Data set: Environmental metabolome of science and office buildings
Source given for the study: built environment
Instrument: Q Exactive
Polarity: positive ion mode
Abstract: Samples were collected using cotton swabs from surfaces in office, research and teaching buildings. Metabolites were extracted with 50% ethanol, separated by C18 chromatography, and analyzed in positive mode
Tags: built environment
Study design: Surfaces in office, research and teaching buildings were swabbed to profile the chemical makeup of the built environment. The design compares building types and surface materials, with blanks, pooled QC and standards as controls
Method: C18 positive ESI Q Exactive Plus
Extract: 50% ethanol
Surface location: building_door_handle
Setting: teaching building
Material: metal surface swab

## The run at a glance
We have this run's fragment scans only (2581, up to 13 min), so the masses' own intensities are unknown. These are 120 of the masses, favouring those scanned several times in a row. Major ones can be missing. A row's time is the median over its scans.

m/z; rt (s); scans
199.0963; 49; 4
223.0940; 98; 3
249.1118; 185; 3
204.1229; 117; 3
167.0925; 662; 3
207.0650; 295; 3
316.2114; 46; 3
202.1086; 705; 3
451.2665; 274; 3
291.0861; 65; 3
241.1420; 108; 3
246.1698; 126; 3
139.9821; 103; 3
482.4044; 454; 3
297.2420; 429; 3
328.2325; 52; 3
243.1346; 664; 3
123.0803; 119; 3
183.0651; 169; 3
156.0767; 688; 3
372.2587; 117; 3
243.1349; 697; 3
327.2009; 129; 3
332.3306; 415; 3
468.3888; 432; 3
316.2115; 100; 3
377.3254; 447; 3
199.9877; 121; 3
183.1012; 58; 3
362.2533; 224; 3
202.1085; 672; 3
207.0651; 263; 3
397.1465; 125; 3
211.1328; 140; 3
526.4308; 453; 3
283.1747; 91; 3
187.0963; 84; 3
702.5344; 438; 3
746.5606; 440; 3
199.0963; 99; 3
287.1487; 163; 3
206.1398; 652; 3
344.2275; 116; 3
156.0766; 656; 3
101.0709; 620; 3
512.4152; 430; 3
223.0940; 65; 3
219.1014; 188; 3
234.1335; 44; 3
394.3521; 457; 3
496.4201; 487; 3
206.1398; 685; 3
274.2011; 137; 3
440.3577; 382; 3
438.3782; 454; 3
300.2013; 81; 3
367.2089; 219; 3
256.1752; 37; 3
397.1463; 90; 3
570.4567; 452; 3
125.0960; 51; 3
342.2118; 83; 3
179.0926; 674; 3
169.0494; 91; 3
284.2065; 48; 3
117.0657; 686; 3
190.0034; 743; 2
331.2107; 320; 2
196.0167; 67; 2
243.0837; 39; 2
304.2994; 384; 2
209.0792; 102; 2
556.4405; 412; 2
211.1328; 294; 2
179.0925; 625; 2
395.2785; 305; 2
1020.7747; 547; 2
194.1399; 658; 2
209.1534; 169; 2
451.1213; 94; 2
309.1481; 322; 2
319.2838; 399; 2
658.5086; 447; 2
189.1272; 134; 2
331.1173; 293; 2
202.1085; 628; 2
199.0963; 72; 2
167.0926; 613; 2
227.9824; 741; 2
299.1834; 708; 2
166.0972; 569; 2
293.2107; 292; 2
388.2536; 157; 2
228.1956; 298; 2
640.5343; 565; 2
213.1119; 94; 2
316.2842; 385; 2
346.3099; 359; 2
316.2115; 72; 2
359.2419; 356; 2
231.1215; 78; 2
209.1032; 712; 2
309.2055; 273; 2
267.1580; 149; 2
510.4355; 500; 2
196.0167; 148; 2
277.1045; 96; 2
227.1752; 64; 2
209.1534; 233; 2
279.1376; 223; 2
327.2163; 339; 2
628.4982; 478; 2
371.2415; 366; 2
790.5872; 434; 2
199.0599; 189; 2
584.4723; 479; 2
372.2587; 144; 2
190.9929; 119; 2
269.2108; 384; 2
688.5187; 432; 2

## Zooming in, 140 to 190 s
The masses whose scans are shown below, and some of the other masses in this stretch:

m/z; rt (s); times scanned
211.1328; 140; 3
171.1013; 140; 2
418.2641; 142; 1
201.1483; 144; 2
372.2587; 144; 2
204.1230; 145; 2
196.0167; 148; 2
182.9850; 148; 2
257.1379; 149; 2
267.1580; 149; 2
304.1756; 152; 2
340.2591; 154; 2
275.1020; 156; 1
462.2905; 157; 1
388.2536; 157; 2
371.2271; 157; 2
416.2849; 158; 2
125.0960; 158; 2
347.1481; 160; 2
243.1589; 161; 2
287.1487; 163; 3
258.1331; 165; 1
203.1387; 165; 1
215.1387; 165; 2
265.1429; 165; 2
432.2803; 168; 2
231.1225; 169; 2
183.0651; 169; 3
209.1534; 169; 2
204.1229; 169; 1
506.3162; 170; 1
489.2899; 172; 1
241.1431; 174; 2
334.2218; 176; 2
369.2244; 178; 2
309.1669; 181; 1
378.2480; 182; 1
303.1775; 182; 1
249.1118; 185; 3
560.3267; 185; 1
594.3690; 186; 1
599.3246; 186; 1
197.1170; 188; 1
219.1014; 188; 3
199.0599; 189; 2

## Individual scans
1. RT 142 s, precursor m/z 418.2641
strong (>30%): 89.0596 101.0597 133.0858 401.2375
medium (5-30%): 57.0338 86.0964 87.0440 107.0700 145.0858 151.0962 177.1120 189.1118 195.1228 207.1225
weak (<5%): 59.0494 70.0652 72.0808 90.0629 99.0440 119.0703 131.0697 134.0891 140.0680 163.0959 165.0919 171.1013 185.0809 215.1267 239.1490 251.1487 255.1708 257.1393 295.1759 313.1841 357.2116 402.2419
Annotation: Likely formula C17H36O10 ([M+NH4]+, ion C17H40NO10+). Likely class: Glycerolipids.
Ranked candidates for C17H36O10 [M+NH4]+:
0.08 OCCOCCOCCOCCOCCOCC(O)COCCOCCO (in silico)
0.07 OCCOCCOCCOCCOCC(O)COCCOCCOCCO (in silico)
0.85 something else
Annotated peaks:
57.0338 C3H5O+
87.0440 C4H7O2+
89.0596 C4H9O2+
101.0597 C5H9O2+
107.0700 C4H11O3+
133.0858 C6H13O3+
145.0858 C7H13O3+
151.0962 C6H15O4+
163.0959 C7H15O4+
177.1120 C8H17O4+
189.1118 C9H17O4+
195.1228 C8H19O5+
207.1225 C9H19O5+
239.1490 C10H23O6+
401.2375 C17H37O10+ (NH3 lost)

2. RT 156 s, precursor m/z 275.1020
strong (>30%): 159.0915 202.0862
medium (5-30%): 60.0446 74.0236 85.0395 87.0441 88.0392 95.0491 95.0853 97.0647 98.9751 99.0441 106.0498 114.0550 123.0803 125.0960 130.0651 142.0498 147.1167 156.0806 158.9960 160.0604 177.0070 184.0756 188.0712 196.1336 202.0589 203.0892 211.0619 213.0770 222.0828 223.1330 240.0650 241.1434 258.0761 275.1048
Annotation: Likely formula C14H14N2O4 ([M+H]+, ion C14H15N2O4+).
Ranked candidates for C14H14N2O4 [M+H]+:
0.15 CC1(C(=O)O)NC(C(=O)O)Cc2c1[nH]c1ccccc21
0.11 O=C(O)CC1NC(C(=O)O)Cc2c1[nH]c1ccccc21 (in silico)
0.74 something else
Annotated peaks:
60.0446 C2H6NO+
74.0236 C2H4NO2+
85.0395 C3H5N2O+
87.0441 C4H7O2+
88.0392 C3H6NO2+
95.0491 C6H7O+
95.0853 C7H11+
97.0647 C6H9O+
99.0441 C5H7O2+
106.0498 C3H8NO3+
114.0550 C5H8NO2+
123.0803 C8H11O+
130.0651 C9H8N+
142.0498 C6H8NO3+
147.1167 C11H15+
156.0806 C11H10N+
159.0915 C10H11N2+
160.0604 C6H10NO4+
184.0756 C12H10NO+ (C2H5NO3 lost)
188.0712 C11H10NO2+ (C3H5NO2 lost)
202.0862 C12H12NO2+ (C2H3NO2 lost)
211.0619 C13H9NO2+•
240.0650 C14H10NO3+ (H2O + NH3 lost)
258.0761 C14H12NO4+ (NH3 lost)
275.1048 C14H15N2O4+ precursor

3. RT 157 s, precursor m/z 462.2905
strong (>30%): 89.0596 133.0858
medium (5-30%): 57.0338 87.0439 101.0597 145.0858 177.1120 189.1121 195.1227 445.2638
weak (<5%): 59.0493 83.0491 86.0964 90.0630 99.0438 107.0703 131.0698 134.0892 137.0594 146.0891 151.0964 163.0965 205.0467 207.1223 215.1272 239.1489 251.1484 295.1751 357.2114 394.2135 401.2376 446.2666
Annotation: Likely formula C19H40O11 ([M+NH4]+, ion C19H44NO11+). Likely class: Glycerolipids.
Ranked candidates for C19H40O11 [M+NH4]+:
0.06 OCCOCCOCCOCCOCC(O)COCCOCCOCCOCCO (in silico)
0.05 OCCOCCOCCOCCOCCOCC(O)COCCOCCOCCO (in silico)
0.89 something else
Annotated peaks:
57.0338 C3H5O+
87.0439 C4H7O2+
89.0596 C4H9O2+
101.0597 C5H9O2+
107.0703 C4H11O3+
133.0858 C6H13O3+
145.0858 C7H13O3+
151.0964 C6H15O4+
177.1120 C8H17O4+
189.1121 C9H17O4+
195.1227 C8H19O5+
445.2638 C19H41O11+ (NH3 lost)

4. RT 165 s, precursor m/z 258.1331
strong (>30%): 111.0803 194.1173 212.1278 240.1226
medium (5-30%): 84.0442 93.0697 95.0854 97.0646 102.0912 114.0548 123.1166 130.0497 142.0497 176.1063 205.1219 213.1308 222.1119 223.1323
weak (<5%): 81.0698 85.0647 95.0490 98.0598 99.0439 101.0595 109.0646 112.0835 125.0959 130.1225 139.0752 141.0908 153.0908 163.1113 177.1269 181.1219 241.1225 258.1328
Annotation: Likely formula C12H19NO5 ([M+H]+, ion C12H20NO5+). Likely class: Carboxylic acids and derivatives.
Ranked candidates for C12H19NO5 [M+H]+:
0.13 1-(6-carboxyhexyl)-5-oxopyrrolidine-2-carboxylic acid, O=C(O)CCCCCCN1C(=O)CCC1C(=O)O
0.87 something else
Annotated peaks:
81.0698 C6H9+
84.0442 C4H6NO+
93.0697 C7H9+
95.0490 C6H7O+
95.0854 C7H11+
97.0646 C6H9O+
99.0439 C5H7O2+
101.0595 C5H9O2+
102.0912 C5H12NO+
111.0803 C7H11O+
114.0548 C5H8NO2+
123.1166 C9H15+
125.0959 C8H13O+
130.0497 C5H8NO3+
130.1225 C7H16NO+
139.0752 C8H11O2+
142.0497 C6H8NO3+
176.1063 C11H14NO+
181.1219 C11H17O2+ (CH3NO3 lost)
194.1173 C11H16NO2+ (CH2O2 + H2O lost)
212.1278 C11H18NO3+ (CH2O2 lost)
222.1119 C12H16NO3+ (2 H2O lost)
240.1226 C12H18NO4+ (H2O lost)
258.1328 C12H20NO5+ precursor

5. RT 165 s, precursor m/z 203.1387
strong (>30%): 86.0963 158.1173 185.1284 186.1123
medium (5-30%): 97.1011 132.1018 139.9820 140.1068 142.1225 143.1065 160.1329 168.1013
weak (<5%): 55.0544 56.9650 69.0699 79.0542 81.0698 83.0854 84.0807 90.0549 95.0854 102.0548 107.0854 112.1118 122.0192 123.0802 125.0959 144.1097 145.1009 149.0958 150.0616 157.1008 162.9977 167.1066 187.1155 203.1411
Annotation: Composition C9H19N2O3+; not identified further.
Annotated peaks:
55.0544 C4H7+
69.0699 C5H9+
86.0963 C5H12N+
97.1011 C7H13+
107.0854 C8H11+
132.1018 C6H14NO2+ (C3H5NO lost)
140.1068 C8H14NO+ (CH5NO2 lost)
142.1225 C8H16NO+ (CH3NO2 lost)
143.1065 C8H15O2+ (CH4N2O lost)
158.1173 C8H16NO2+ (CH3NO lost)
160.1329 C8H18NO2+ (HNCO lost)
168.1013 C9H14NO2+ (H2O + NH3 lost)
185.1284 C9H17N2O2+ (H2O lost)
186.1123 C9H16NO3+ (NH3 lost)
203.1411 C9H19N2O3+ precursor

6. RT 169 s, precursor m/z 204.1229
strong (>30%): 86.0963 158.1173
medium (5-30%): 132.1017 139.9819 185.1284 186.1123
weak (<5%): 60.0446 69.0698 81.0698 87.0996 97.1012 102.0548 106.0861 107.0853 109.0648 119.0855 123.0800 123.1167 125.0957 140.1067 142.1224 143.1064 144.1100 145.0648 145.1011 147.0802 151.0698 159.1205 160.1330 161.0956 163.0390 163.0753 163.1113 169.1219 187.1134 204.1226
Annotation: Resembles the [M+H]+ spectrum of N-acetyl-l-leucine (CC(O)=NC(CC(C)C)C(=O)O, m/z 174.1125); the precursor differs by +CH2O. Ion C9H18NO4+, neutral C9H17NO4. The link is tentative.
Annotated peaks:
86.0963 C5H12N+
132.1017 C6H14NO2+ (C3H4O2 lost)
158.1173 C8H16NO2+ (CH2O2 lost)
186.1123 C9H16NO3+ (H2O lost)
204.1226 C9H18NO4+ precursor

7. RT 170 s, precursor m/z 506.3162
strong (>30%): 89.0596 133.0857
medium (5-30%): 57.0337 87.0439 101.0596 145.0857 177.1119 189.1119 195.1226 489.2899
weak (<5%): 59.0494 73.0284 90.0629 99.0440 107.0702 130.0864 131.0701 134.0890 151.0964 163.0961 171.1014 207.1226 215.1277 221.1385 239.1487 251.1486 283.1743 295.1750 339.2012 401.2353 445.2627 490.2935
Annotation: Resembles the [M+NH4]+ spectrum of dodecaethylene glycol (OCCOCCOCCOCCOCCOCCOCCOCCOCCOCCOCCOCCO, m/z 564.3590); the precursor differs by -C3H6O. Ion C21H48NO12+, neutral C21H44O12. The link is tentative.
Annotated peaks:
59.0494 C3H7O+
73.0284 C3H5O2+
87.0439 C4H7O2+
89.0596 C4H9O2+
131.0701 C6H11O3+
133.0857 C6H13O3+
163.0961 C7H15O4+
177.1119 C8H17O4+
207.1226 C9H19O5+
221.1385 C10H21O5+
251.1486 C11H23O6+
445.2627 C19H41O11+ (C2H7NO lost)
489.2899 C21H45O12+ (NH3 lost)

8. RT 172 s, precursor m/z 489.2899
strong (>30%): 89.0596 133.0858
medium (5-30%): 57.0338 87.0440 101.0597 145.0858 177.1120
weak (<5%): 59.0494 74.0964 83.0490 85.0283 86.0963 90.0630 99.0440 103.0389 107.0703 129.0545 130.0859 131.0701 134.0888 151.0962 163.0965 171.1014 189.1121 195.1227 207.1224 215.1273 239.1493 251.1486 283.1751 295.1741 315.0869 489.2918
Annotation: Comes out with scan 7, and together they fit one molecule, C21H44O12, as [M+NH4]+ there and [M+H]+ here. The ion is then C21H45O12+.
Annotated peaks:
57.0338 C3H5O+
87.0440 C4H7O2+
89.0596 C4H9O2+
101.0597 C5H9O2+
133.0858 C6H13O3+
145.0858 C7H13O3+
177.1120 C8H17O4+
189.1121 C9H17O4+
489.2918 C21H45O12+ precursor

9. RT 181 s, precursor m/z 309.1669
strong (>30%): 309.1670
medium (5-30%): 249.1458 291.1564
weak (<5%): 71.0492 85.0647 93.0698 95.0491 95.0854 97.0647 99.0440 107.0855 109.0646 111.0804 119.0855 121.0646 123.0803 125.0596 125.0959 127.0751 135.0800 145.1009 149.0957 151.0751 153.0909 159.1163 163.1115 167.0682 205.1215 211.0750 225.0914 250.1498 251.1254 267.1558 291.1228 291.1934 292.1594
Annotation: Likely formula C15H26O5 ([M+Na]+, ion C15H26NaO5+).
Annotated peaks:
71.0492 C4H7O+
85.0647 C5H9O+
93.0698 C7H9+
95.0491 C6H7O+
95.0854 C7H11+
97.0647 C6H9O+
99.0440 C5H7O2+
107.0855 C8H11+
109.0646 C7H9O+
111.0804 C7H11O+
119.0855 C9H11+
121.0646 C8H9O+
123.0803 C8H11O+
125.0596 C7H9O2+
125.0959 C8H13O+
127.0751 C7H11O2+
135.0800 C9H11O+
145.1009 C11H13+
149.0957 C10H13O+
151.0751 C9H11O2+
153.0909 C9H13O2+
159.1163 C12H15+
163.1115 C11H15O+
167.0682 C7H12NaO3+
205.1215 C13H17O2+
249.1458 C13H22NaO3+ (C2H4O2 lost)
251.1254 C12H20NaO4+ (C3H6O lost)
267.1558 C13H24NaO4+ (C2H2O lost)
291.1564 C15H24NaO4+ (H2O lost)
309.1670 C15H26NaO5+ precursor

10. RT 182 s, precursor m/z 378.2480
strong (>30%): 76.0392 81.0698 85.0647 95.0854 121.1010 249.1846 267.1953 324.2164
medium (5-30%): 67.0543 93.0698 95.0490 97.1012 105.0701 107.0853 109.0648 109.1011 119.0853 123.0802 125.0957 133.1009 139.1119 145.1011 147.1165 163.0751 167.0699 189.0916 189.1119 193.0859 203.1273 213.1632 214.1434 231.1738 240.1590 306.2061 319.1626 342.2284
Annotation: Composition C18H36NO7+; not identified further. Likely class: Carboxylic acids and derivatives.
Annotated peaks:
67.0543 C5H7+
76.0392 C2H6NO2+
81.0698 C6H9+
85.0647 C5H9O+
93.0698 C7H9+
95.0490 C6H7O+
95.0854 C7H11+
97.1012 C7H13+
105.0701 C8H9+
107.0853 C8H11+
109.0648 C7H9O+
109.1011 C8H13+
119.0853 C9H11+
121.1010 C9H13+
123.0802 C8H11O+
125.0957 C8H13O+
133.1009 C10H13+
139.1119 C9H15O+
145.1011 C11H13+
147.1165 C11H15+
163.0751 C10H11O2+
167.0699 C9H11O3+
189.0916 C12H13O2+
189.1119 C9H17O4+
193.0859 C11H13O3+
203.1273 C10H19O4+
213.1632 C16H21+
214.1434 C11H20NO3+
231.1738 C16H23O+
249.1846 C16H25O2+
267.1953 C16H27O3+
306.2061 C18H28NO3+
324.2164 C18H30NO4+ (3 H2O lost)

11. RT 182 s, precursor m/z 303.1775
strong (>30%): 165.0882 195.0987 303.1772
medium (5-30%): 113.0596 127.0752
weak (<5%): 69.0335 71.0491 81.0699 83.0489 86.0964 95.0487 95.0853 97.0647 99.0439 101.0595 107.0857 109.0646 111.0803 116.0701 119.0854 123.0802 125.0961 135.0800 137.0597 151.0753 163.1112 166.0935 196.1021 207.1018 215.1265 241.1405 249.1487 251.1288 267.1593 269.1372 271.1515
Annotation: Composition C11H23N6O4+; not identified further.
Annotated peaks:
99.0439 C5H7O2+
113.0596 C6H9O2+
127.0752 C7H11O2+
165.0882 C6H9N6+
303.1772 C11H23N6O4+ precursor

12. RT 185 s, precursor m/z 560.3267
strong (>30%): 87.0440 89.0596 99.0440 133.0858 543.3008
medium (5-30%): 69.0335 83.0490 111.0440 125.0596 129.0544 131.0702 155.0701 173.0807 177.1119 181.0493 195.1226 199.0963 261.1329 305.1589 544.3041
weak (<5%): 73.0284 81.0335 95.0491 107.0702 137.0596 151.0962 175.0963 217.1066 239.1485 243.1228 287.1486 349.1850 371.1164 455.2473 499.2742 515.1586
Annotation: Likely formula C24H46O13 ([M+NH4]+, ion C24H50NO13+).
Annotated peaks:
69.0335 C4H5O+
73.0284 C3H5O2+
83.0490 C5H7O+
87.0440 C4H7O2+
89.0596 C4H9O2+
99.0440 C5H7O2+
107.0702 C4H11O3+
111.0440 C6H7O2+
125.0596 C7H9O2+
129.0544 C6H9O3+
131.0702 C6H11O3+
133.0858 C6H13O3+
137.0596 C8H9O2+
151.0962 C6H15O4+
155.0701 C8H11O3+
173.0807 C8H13O4+
175.0963 C8H15O4+
177.1119 C8H17O4+
181.0493 C9H9O4+
195.1226 C8H19O5+
199.0963 C10H15O4+
243.1228 C12H19O5+
261.1329 C12H21O6+
287.1486 C14H23O6+
305.1589 C14H25O7+
543.3008 C24H47O13+ (NH3 lost)

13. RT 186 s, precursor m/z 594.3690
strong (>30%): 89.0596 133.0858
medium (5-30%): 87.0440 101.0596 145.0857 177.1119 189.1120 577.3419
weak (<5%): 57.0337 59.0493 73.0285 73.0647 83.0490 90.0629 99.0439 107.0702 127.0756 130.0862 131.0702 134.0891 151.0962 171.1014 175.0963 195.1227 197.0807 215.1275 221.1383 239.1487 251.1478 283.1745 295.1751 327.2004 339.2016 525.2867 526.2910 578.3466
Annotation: Level 3: related to the [M+NH4]+ ion of dodecaethylene glycol, OCCOCCOCCOCCOCCOCCOCCOCCOCCOCCOCCOCCO, with +CH2O (+30.0106 Da). So [M+NH4]+ of C25H52O14. The link is tentative.
Annotated peaks:
73.0647 C4H9O+
87.0440 C4H7O2+
89.0596 C4H9O2+
131.0702 C6H11O3+
133.0858 C6H13O3+
175.0963 C8H15O4+
177.1119 C8H17O4+
221.1383 C10H21O5+
251.1478 C11H23O6+
295.1751 C13H27O7+
577.3419 C25H53O14+ (NH3 lost)

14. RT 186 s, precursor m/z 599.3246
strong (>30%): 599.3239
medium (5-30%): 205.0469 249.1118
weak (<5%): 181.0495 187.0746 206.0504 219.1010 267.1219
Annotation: Comes out with scan 13, and together they fit one molecule, C25H52O14, as [M+NH4]+ there and [M+Na]+ here. The ion is then C25H52NaO14+.
Annotated peaks:
249.1118 C14H17O4+
599.3239 C25H52NaO14+ precursor

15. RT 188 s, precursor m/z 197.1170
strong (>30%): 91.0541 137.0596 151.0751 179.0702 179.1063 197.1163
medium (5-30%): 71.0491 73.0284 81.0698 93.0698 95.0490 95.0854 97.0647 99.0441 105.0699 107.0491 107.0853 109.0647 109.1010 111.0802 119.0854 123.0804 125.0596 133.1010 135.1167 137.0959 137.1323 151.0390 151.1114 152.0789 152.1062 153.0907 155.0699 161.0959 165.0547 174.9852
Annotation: Composition C11H17O3+; not identified further.
Annotated peaks:
71.0491 C4H7O+
73.0284 C3H5O2+
81.0698 C6H9+
91.0541 C7H7+
93.0698 C7H9+
95.0490 C6H7O+
95.0854 C7H11+
97.0647 C6H9O+
99.0441 C5H7O2+ (C6H10O lost)
105.0699 C8H9+ (C3H8O3 lost)
107.0491 C7H7O+ (C4H10O2 lost)
107.0853 C8H11+ (C3H6O3 lost)
109.0647 C7H9O+ (C4H8O2 lost)
109.1010 C8H13+ (C3H4O3 lost)
111.0802 C7H11O+ (C4H6O2 lost)
119.0854 C9H11+ (C2H6O3 lost)
123.0804 C8H11O+ (C3H6O2 lost)
125.0596 C7H9O2+ (C4H8O lost)
133.1010 C10H13+ (CH2O2 + H2O lost)
135.1167 C10H15+ (CH2O3 lost)
137.0596 C8H9O2+ (C3H8O lost)
137.0959 C9H13O+ (C2H4O2 lost)
151.0751 C9H11O2+ (C2H6O lost)
151.1114 C10H15O+ (CH2O2 lost)
153.0907 C9H13O2+ (C2H4O lost)
155.0699 C8H11O3+ (C3H6 lost)
161.0959 C11H13O+ (2 H2O lost)
179.1063 C11H15O2+ (H2O lost)
197.1163 C11H17O3+ precursor

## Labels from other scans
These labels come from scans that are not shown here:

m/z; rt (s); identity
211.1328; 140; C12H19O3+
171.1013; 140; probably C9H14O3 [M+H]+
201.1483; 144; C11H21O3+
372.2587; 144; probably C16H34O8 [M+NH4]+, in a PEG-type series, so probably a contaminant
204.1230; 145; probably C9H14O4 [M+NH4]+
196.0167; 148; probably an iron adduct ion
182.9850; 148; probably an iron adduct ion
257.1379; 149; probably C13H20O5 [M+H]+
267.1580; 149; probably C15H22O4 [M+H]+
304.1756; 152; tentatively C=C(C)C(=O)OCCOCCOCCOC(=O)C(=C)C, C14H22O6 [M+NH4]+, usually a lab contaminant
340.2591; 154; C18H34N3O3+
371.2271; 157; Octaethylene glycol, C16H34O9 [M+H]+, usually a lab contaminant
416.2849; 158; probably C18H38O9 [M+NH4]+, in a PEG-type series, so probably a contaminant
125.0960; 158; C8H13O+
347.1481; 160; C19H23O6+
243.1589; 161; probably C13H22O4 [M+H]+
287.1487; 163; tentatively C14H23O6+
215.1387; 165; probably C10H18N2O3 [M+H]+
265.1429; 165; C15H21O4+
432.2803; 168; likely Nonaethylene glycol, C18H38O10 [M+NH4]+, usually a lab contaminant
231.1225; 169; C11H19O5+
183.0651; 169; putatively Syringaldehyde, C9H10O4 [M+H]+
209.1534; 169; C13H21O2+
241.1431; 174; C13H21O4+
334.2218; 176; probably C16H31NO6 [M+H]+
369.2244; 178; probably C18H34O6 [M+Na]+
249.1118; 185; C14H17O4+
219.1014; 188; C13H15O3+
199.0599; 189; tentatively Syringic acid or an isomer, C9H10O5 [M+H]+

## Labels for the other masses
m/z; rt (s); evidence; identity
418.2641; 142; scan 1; probably C17H36O10 [M+NH4]+
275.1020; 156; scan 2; probably C14H14N2O4 [M+H]+
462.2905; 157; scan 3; probably C19H40O11 [M+NH4]+
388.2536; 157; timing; probably [M+NH4]+ of the molecule that gives 371.2271 (Octaethylene glycol), usually a lab contaminant
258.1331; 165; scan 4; probably C12H19NO5 [M+H]+
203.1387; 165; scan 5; C9H19N2O3+
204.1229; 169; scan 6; probably C9H17NO4 [M+H]+
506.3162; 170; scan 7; probably C21H44O12 [M+NH4]+
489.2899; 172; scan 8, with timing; probably [M+H]+ of the molecule that gives 506.3162 (C21H44O12)
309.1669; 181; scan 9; probably C15H26O5 [M+Na]+
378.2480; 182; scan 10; C18H36NO7+
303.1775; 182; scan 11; C11H23N6O4+
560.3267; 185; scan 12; probably C24H46O13 [M+NH4]+
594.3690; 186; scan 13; probably C25H52O14 [M+NH4]+
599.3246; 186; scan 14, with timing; probably [M+Na]+ of the molecule that gives 594.3690 (C25H52O14)
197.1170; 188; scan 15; C11H17O3+

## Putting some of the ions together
- At 157 s, 2 masses probably come from one molecule, Octaethylene glycol (C16H34O9), usually a lab contaminant: 371.2271 [M+H]+ and 388.2536 [M+NH4]+.
- At 170 s, 2 masses probably come from one molecule, C21H44O12: 506.3162 [M+NH4]+ and 489.2899 [M+H]+.
- At 186 s, 2 masses probably come from one molecule, C25H52O14: 594.3690 [M+NH4]+ and 599.3246 [M+Na]+.